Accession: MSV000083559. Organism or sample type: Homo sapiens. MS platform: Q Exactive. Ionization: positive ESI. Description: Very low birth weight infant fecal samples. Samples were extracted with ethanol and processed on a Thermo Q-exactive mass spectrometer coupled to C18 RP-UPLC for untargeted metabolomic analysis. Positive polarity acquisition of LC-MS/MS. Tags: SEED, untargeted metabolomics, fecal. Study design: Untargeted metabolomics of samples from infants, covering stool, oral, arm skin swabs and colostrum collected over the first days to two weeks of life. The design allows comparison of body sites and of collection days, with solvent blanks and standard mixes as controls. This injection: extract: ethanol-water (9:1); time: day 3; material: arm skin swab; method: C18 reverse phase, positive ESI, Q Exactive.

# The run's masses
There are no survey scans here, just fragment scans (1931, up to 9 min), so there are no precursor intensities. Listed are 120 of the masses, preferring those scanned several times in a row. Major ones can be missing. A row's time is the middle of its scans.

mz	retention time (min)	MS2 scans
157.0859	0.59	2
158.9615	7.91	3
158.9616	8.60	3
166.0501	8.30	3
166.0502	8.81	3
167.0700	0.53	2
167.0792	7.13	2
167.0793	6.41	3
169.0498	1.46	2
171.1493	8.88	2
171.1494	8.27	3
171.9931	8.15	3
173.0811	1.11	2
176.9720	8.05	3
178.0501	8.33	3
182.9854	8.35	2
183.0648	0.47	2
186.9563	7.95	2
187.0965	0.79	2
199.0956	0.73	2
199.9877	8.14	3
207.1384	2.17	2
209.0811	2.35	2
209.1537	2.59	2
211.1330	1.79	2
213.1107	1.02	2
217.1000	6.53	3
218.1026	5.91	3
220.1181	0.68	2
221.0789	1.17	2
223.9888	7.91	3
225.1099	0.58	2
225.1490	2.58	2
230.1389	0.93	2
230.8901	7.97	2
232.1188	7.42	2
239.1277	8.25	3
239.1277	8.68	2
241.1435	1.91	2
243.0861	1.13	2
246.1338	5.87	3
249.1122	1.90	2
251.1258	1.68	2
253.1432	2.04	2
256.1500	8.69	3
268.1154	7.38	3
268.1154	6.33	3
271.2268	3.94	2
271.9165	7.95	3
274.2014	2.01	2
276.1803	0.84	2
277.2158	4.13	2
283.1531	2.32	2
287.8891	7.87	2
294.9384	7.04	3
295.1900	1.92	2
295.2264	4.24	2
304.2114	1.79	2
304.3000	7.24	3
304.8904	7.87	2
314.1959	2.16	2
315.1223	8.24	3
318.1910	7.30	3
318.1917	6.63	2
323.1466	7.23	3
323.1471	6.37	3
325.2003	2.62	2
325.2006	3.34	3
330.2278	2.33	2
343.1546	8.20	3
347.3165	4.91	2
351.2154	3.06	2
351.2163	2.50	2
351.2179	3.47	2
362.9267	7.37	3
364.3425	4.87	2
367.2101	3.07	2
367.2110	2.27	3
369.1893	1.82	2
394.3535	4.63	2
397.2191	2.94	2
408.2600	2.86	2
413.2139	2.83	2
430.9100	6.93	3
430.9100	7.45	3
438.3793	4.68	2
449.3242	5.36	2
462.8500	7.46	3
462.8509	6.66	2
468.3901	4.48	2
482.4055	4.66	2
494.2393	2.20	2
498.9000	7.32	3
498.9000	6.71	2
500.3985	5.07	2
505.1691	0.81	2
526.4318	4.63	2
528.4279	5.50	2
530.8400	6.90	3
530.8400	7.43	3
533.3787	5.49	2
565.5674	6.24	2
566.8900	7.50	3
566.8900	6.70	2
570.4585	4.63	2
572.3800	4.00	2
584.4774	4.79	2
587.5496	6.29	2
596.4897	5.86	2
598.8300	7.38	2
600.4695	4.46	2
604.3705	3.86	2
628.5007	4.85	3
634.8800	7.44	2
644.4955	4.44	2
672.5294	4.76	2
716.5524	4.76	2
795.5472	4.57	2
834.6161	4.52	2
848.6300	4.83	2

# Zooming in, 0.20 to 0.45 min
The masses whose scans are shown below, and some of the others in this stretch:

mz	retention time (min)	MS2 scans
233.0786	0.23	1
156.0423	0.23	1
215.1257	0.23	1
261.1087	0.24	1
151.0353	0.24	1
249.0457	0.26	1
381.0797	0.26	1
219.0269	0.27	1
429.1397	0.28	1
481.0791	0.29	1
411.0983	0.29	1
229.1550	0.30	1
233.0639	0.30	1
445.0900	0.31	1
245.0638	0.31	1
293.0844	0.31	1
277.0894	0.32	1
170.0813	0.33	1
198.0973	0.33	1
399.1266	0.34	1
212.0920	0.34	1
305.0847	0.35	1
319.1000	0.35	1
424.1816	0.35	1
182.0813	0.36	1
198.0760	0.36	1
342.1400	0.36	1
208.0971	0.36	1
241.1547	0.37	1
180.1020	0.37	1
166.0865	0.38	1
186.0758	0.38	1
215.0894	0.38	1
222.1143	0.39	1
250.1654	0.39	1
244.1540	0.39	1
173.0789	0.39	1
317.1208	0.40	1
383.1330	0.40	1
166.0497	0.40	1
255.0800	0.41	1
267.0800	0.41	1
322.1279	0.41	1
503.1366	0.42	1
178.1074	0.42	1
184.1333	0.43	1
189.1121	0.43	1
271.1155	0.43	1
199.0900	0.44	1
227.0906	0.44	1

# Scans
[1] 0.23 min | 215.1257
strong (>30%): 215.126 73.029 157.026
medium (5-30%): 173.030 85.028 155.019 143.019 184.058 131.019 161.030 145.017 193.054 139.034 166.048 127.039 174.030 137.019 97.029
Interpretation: No confident formula. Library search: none.

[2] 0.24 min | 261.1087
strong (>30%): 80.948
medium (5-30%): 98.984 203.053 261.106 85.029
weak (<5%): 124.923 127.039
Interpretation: Tentative composition C13H18NaO4+. This ion alone may not settle the call. Much of the strong signal is not assigned to this ion.

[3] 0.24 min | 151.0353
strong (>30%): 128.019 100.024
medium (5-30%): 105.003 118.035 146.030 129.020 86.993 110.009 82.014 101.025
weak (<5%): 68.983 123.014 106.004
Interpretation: Reads as magnesium adduct ion (MgC5H7N2O2+). Estimated probability 0.79.

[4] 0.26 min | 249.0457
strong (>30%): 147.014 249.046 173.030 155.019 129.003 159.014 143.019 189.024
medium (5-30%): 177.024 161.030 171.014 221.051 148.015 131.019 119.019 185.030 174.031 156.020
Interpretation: Mass differences fit CO to 221.051, C2H4O2 to 189.024, CH2O2 + H2O to 185.030. Formula candidates: C6H9N4O7+ 0.15. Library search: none.

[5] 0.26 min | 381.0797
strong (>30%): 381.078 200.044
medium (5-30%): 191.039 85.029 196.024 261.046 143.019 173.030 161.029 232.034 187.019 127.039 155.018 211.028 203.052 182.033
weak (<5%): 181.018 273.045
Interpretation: Tentative composition C15H18NaO10+. A better scan would help confirm this. Estimated probability 0.78.

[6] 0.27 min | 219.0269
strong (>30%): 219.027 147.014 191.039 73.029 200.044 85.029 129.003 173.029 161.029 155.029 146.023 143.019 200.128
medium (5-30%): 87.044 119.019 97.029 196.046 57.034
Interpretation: Tentative composition C6H12KO6+. A better scan would help confirm this. Much of the strong signal is not assigned to this ion.

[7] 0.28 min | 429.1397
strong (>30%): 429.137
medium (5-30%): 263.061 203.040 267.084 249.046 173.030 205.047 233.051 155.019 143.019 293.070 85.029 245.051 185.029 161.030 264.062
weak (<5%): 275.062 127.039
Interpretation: Tentative composition C17H26NaO11+. A better scan would help confirm this. Estimated probability 0.60.
Candidates for C17H26O11 [M+Na]+, with the chance of each:
COc1cc(C(O)C(O)CO)cc(OC)c1OC1OC(CO)C(O)C(O)C1O (34%)
other (66%)

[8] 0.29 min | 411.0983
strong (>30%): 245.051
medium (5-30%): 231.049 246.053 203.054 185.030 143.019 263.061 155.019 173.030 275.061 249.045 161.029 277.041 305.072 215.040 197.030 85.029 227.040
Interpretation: Low-mass fragments fit 85.029 C4H5O2+. Formula candidates: C15H25O9P2+ 0.30. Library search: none.

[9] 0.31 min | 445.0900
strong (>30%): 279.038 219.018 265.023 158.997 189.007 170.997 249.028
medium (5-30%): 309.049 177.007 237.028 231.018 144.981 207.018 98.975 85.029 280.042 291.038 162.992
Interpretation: Low-mass fragments fit 85.029 C4H5O2+. Formula candidates: C17H21N2O10S+ 0.26. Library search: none.

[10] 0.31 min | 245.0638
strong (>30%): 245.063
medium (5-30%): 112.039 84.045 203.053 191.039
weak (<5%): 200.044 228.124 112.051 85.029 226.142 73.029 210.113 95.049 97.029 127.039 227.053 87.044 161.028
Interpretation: Mass differences fit H2O to 227.053, C2H2O to 203.053, CH3NO to 200.044. Low-mass fragments fit 112.039 C5H6NO2+, 87.044 C4H7O2+, 85.029 C4H5O2+, 84.045 C4H6NO+, 73.029 C3H5O2+. Possible markers: 84.045 (glutamate or glutamine fragment). No confident formula. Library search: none.

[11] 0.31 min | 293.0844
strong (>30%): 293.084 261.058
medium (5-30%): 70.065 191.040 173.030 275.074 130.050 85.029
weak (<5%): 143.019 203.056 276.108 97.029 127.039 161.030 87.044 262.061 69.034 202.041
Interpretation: Mass differences fit H2O to 275.074, CH4O to 261.058. Low-mass fragments fit 130.050 C5H8NO3+, 87.044 C4H7O2+, 85.029 C4H5O2+, 70.065 C4H8N+. Possible markers: 70.065 (proline immonium). No confident formula. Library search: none.

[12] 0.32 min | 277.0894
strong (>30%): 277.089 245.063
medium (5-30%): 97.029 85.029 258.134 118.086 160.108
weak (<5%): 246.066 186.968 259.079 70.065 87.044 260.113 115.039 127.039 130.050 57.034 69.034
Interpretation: Mass differences fit H2O to 259.079, CH4O to 245.063. Low-mass fragments fit 130.050 C5H8NO3+, 118.086 C5H12NO2+, 87.044 C4H7O2+, 85.029 C4H5O2+, 70.065 C4H8N+. No confident formula. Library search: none.

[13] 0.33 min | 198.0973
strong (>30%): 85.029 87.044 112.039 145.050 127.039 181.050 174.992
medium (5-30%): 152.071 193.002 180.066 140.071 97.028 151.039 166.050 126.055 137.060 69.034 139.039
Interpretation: Tentative composition C6H16NO6+. Estimated probability 0.69.

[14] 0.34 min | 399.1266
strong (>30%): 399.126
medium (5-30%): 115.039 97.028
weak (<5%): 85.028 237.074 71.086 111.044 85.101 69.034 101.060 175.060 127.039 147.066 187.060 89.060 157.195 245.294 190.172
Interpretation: Mass differences fit C6H10O5 to 237.074. Ion C16H24NaO10+, likely [M+Na]+ of C16H24O10; structure open. A better scan would help confirm this. Estimated probability 0.75.
Candidates for C16H24O10 [M+Na]+, with the chance of each:
loganic acid, CC1C(O)CC2C(C(=O)O)=COC(OC3OC(CO)C(O)C(O)C3O)C21 (16%)
other (84%)

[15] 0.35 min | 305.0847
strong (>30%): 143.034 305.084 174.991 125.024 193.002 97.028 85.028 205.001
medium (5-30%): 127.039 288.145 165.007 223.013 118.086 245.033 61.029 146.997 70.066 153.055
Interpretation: Ion C10H18NaO9+, likely [M+Na]+ of C10H18O9; structure open. A better scan would help confirm this. Estimated probability 0.72.

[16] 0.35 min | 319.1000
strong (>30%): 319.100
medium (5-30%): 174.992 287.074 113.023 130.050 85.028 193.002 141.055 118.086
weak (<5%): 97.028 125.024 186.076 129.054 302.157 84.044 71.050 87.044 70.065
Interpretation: Mass differences fit CH4O to 287.074. Low-mass fragments fit 130.050 C5H8NO3+, 118.086 C5H12NO2+, 113.023 C5H5O3+, 85.028 C4H5O2+, 84.044 C4H6NO+. Possible markers: 84.044 (glutamate or glutamine fragment). No confident formula. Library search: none.

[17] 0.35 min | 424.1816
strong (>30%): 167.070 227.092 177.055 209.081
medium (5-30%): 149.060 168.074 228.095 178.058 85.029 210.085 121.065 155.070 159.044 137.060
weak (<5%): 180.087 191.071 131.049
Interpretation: Ion C17H30NO11+, likely [M+NH4]+ of C17H26O11; structure open. Estimated probability 0.99.
Candidates for C17H26O11 [M+NH4]+, with the chance of each:
COc1cc(C(O)C(O)CO)cc(OC)c1OC1OC(CO)C(O)C(O)C1O (15%)
COc1cc(C(O)C(CO)OC2OC(CO)C(O)C(O)C2O)cc(OC)c1O (13%)
COc1cc(C(OC2OC(CO)C(O)C(O)C2O)C(O)CO)cc(OC)c1O (12%)
COc1cc(C(O)C(O)COC2OC(CO)C(O)C(O)C2O)cc(OC)c1O (3%)
other (57%)

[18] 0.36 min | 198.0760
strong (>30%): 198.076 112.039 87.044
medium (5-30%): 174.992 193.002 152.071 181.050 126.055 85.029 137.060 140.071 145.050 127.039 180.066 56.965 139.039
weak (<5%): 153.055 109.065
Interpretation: Reads as calcium adduct ion (CaC3H16N3O4+). Estimated probability 0.56.

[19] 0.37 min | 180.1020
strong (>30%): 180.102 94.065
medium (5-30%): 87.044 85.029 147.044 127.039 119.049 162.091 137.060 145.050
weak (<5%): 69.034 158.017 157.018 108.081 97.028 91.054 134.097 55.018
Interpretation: Mass differences fit H2O to 162.091. Low-mass fragments fit 108.081 C7H10N+, 94.065 C6H8N+, 91.054 C7H7+, 87.044 C4H7O2+, 85.029 C4H5O2+. Formula candidates: C10H14NO2+ 0.77. Top candidate: [M+H]+ of C10H13NO2. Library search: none.

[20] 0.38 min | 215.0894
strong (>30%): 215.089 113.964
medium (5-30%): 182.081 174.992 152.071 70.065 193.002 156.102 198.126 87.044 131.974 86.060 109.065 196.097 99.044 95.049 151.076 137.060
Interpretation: Low-mass fragments fit 87.044 C4H7O2+, 86.060 C4H8NO+, 70.065 C4H8N+. Possible markers: 70.065 (proline immonium). No confident formula. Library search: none.

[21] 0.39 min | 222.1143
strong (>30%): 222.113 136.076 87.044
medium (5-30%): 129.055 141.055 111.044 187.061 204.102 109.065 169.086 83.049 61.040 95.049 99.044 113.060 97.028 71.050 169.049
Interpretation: Ion C12H16NO3+, likely [M+H]+ of C12H15NO3; structure open. Estimated probability 0.83.

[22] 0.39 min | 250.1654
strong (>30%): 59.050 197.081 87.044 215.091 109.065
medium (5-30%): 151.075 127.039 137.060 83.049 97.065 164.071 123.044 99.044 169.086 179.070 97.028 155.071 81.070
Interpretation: Tentative composition C11H24NO5+. Estimated probability 0.63.

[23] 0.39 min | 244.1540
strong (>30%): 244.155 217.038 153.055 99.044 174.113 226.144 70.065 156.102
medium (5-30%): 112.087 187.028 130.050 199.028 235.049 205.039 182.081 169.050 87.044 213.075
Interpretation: Mass differences fit H2O to 226.144. Tentative composition C12H22NO4+. Estimated probability 0.78.

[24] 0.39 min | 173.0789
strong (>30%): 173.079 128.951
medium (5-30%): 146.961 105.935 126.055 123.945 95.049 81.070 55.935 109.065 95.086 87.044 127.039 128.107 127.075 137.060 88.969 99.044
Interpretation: Tentative composition C6H14NaO4+. A better scan would help confirm this.

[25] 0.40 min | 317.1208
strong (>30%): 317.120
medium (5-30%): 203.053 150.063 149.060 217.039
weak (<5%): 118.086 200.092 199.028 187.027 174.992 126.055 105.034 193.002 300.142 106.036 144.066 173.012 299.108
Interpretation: Ion C12H22NaO8+, likely [M+Na]+ of C12H22O8; structure open. Estimated probability 0.86.

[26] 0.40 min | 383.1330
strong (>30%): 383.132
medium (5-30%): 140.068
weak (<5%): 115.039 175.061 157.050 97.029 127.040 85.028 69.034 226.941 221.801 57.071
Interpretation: Low-mass fragments fit 127.040 C6H7O3+, 115.039 C5H7O3+, 85.028 C4H5O2+, 57.071 C4H9+. No confident formula. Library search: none.

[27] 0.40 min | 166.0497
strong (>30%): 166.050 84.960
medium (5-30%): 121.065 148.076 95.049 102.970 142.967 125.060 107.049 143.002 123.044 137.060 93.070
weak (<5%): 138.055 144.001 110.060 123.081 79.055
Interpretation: Mass differences fit CO to 138.055, HNCO to 123.044. Ion C8H8NO3+, likely [M+H]+ of C8H7NO3; structure open.

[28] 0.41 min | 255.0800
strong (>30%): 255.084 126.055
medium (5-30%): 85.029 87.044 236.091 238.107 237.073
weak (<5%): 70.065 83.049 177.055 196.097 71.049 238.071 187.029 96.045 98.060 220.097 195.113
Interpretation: Low-mass fragments fit 87.044 C4H7O2+, 85.029 C4H5O2+, 70.065 C4H8N+. Formula candidates: C11H15N2O3S+ 0.78. Top candidate: [M+H]+ of C11H14N2O3S. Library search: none.

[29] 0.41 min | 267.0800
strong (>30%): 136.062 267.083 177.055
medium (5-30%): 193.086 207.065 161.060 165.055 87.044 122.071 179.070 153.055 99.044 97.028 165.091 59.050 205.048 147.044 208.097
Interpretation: Low-mass fragments fit 87.044 C4H7O2+, 59.050 C3H7O+. No confident formula. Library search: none.

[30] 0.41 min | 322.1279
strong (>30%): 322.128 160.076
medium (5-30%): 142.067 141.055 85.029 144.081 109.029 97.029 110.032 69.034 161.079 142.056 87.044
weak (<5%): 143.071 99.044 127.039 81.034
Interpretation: Mass differences fit C6H10O5 to 160.076. Ion C16H20NO6+, likely [M+H]+ of C16H19NO6; structure open. Estimated probability 0.86.

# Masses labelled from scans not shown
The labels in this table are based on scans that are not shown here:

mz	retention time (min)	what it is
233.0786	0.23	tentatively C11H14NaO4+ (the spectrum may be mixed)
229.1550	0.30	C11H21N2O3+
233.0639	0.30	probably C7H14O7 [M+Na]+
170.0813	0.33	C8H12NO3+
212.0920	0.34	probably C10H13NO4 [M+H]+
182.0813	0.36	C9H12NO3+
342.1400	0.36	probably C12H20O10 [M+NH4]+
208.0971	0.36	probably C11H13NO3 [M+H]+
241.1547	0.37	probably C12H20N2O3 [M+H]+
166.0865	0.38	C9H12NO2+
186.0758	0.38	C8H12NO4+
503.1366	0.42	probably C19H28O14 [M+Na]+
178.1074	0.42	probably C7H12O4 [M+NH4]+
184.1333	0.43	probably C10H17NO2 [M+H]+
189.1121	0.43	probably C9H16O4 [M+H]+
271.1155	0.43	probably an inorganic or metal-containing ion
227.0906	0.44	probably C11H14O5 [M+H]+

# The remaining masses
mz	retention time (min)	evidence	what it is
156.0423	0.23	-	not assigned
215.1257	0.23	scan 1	not assigned
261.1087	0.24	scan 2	tentatively C13H18NaO4+ (the spectrum may be mixed)
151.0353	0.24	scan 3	probably a magnesium adduct ion
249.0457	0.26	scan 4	not assigned
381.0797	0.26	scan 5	tentatively C15H18NaO10+
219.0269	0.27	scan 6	tentatively C6H12KO6+ (the spectrum may be mixed)
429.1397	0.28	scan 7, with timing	probably [M+Na]+ of the molecule that gives 424.1816 (C17H26O11)
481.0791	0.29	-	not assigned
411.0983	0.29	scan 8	not assigned
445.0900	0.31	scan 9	not assigned
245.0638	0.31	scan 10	not assigned
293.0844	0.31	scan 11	not assigned
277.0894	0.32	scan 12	not assigned
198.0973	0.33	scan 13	tentatively C6H16NO6+
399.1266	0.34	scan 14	probably C16H24O10 [M+Na]+
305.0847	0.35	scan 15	probably C10H18O9 [M+Na]+
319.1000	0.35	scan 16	not assigned
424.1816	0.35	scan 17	probably C17H26O11 [M+NH4]+
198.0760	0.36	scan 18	probably a calcium adduct ion
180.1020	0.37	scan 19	not assigned
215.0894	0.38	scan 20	not assigned
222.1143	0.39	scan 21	probably C12H15NO3 [M+H]+
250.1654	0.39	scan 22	tentatively C11H24NO5+
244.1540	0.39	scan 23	tentatively C12H22NO4+
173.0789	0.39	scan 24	tentatively C6H14NaO4+
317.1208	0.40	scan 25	probably C12H22O8 [M+Na]+
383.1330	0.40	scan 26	not assigned
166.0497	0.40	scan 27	probably C8H7NO3 [M+H]+
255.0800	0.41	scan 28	not assigned
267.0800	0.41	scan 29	not assigned
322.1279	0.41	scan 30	probably C16H19NO6 [M+H]+
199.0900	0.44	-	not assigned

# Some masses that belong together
- At 0.35 min, 2 masses probably come from one molecule, C17H26O11: 424.1816 [M+NH4]+ and 429.1397 [M+Na]+.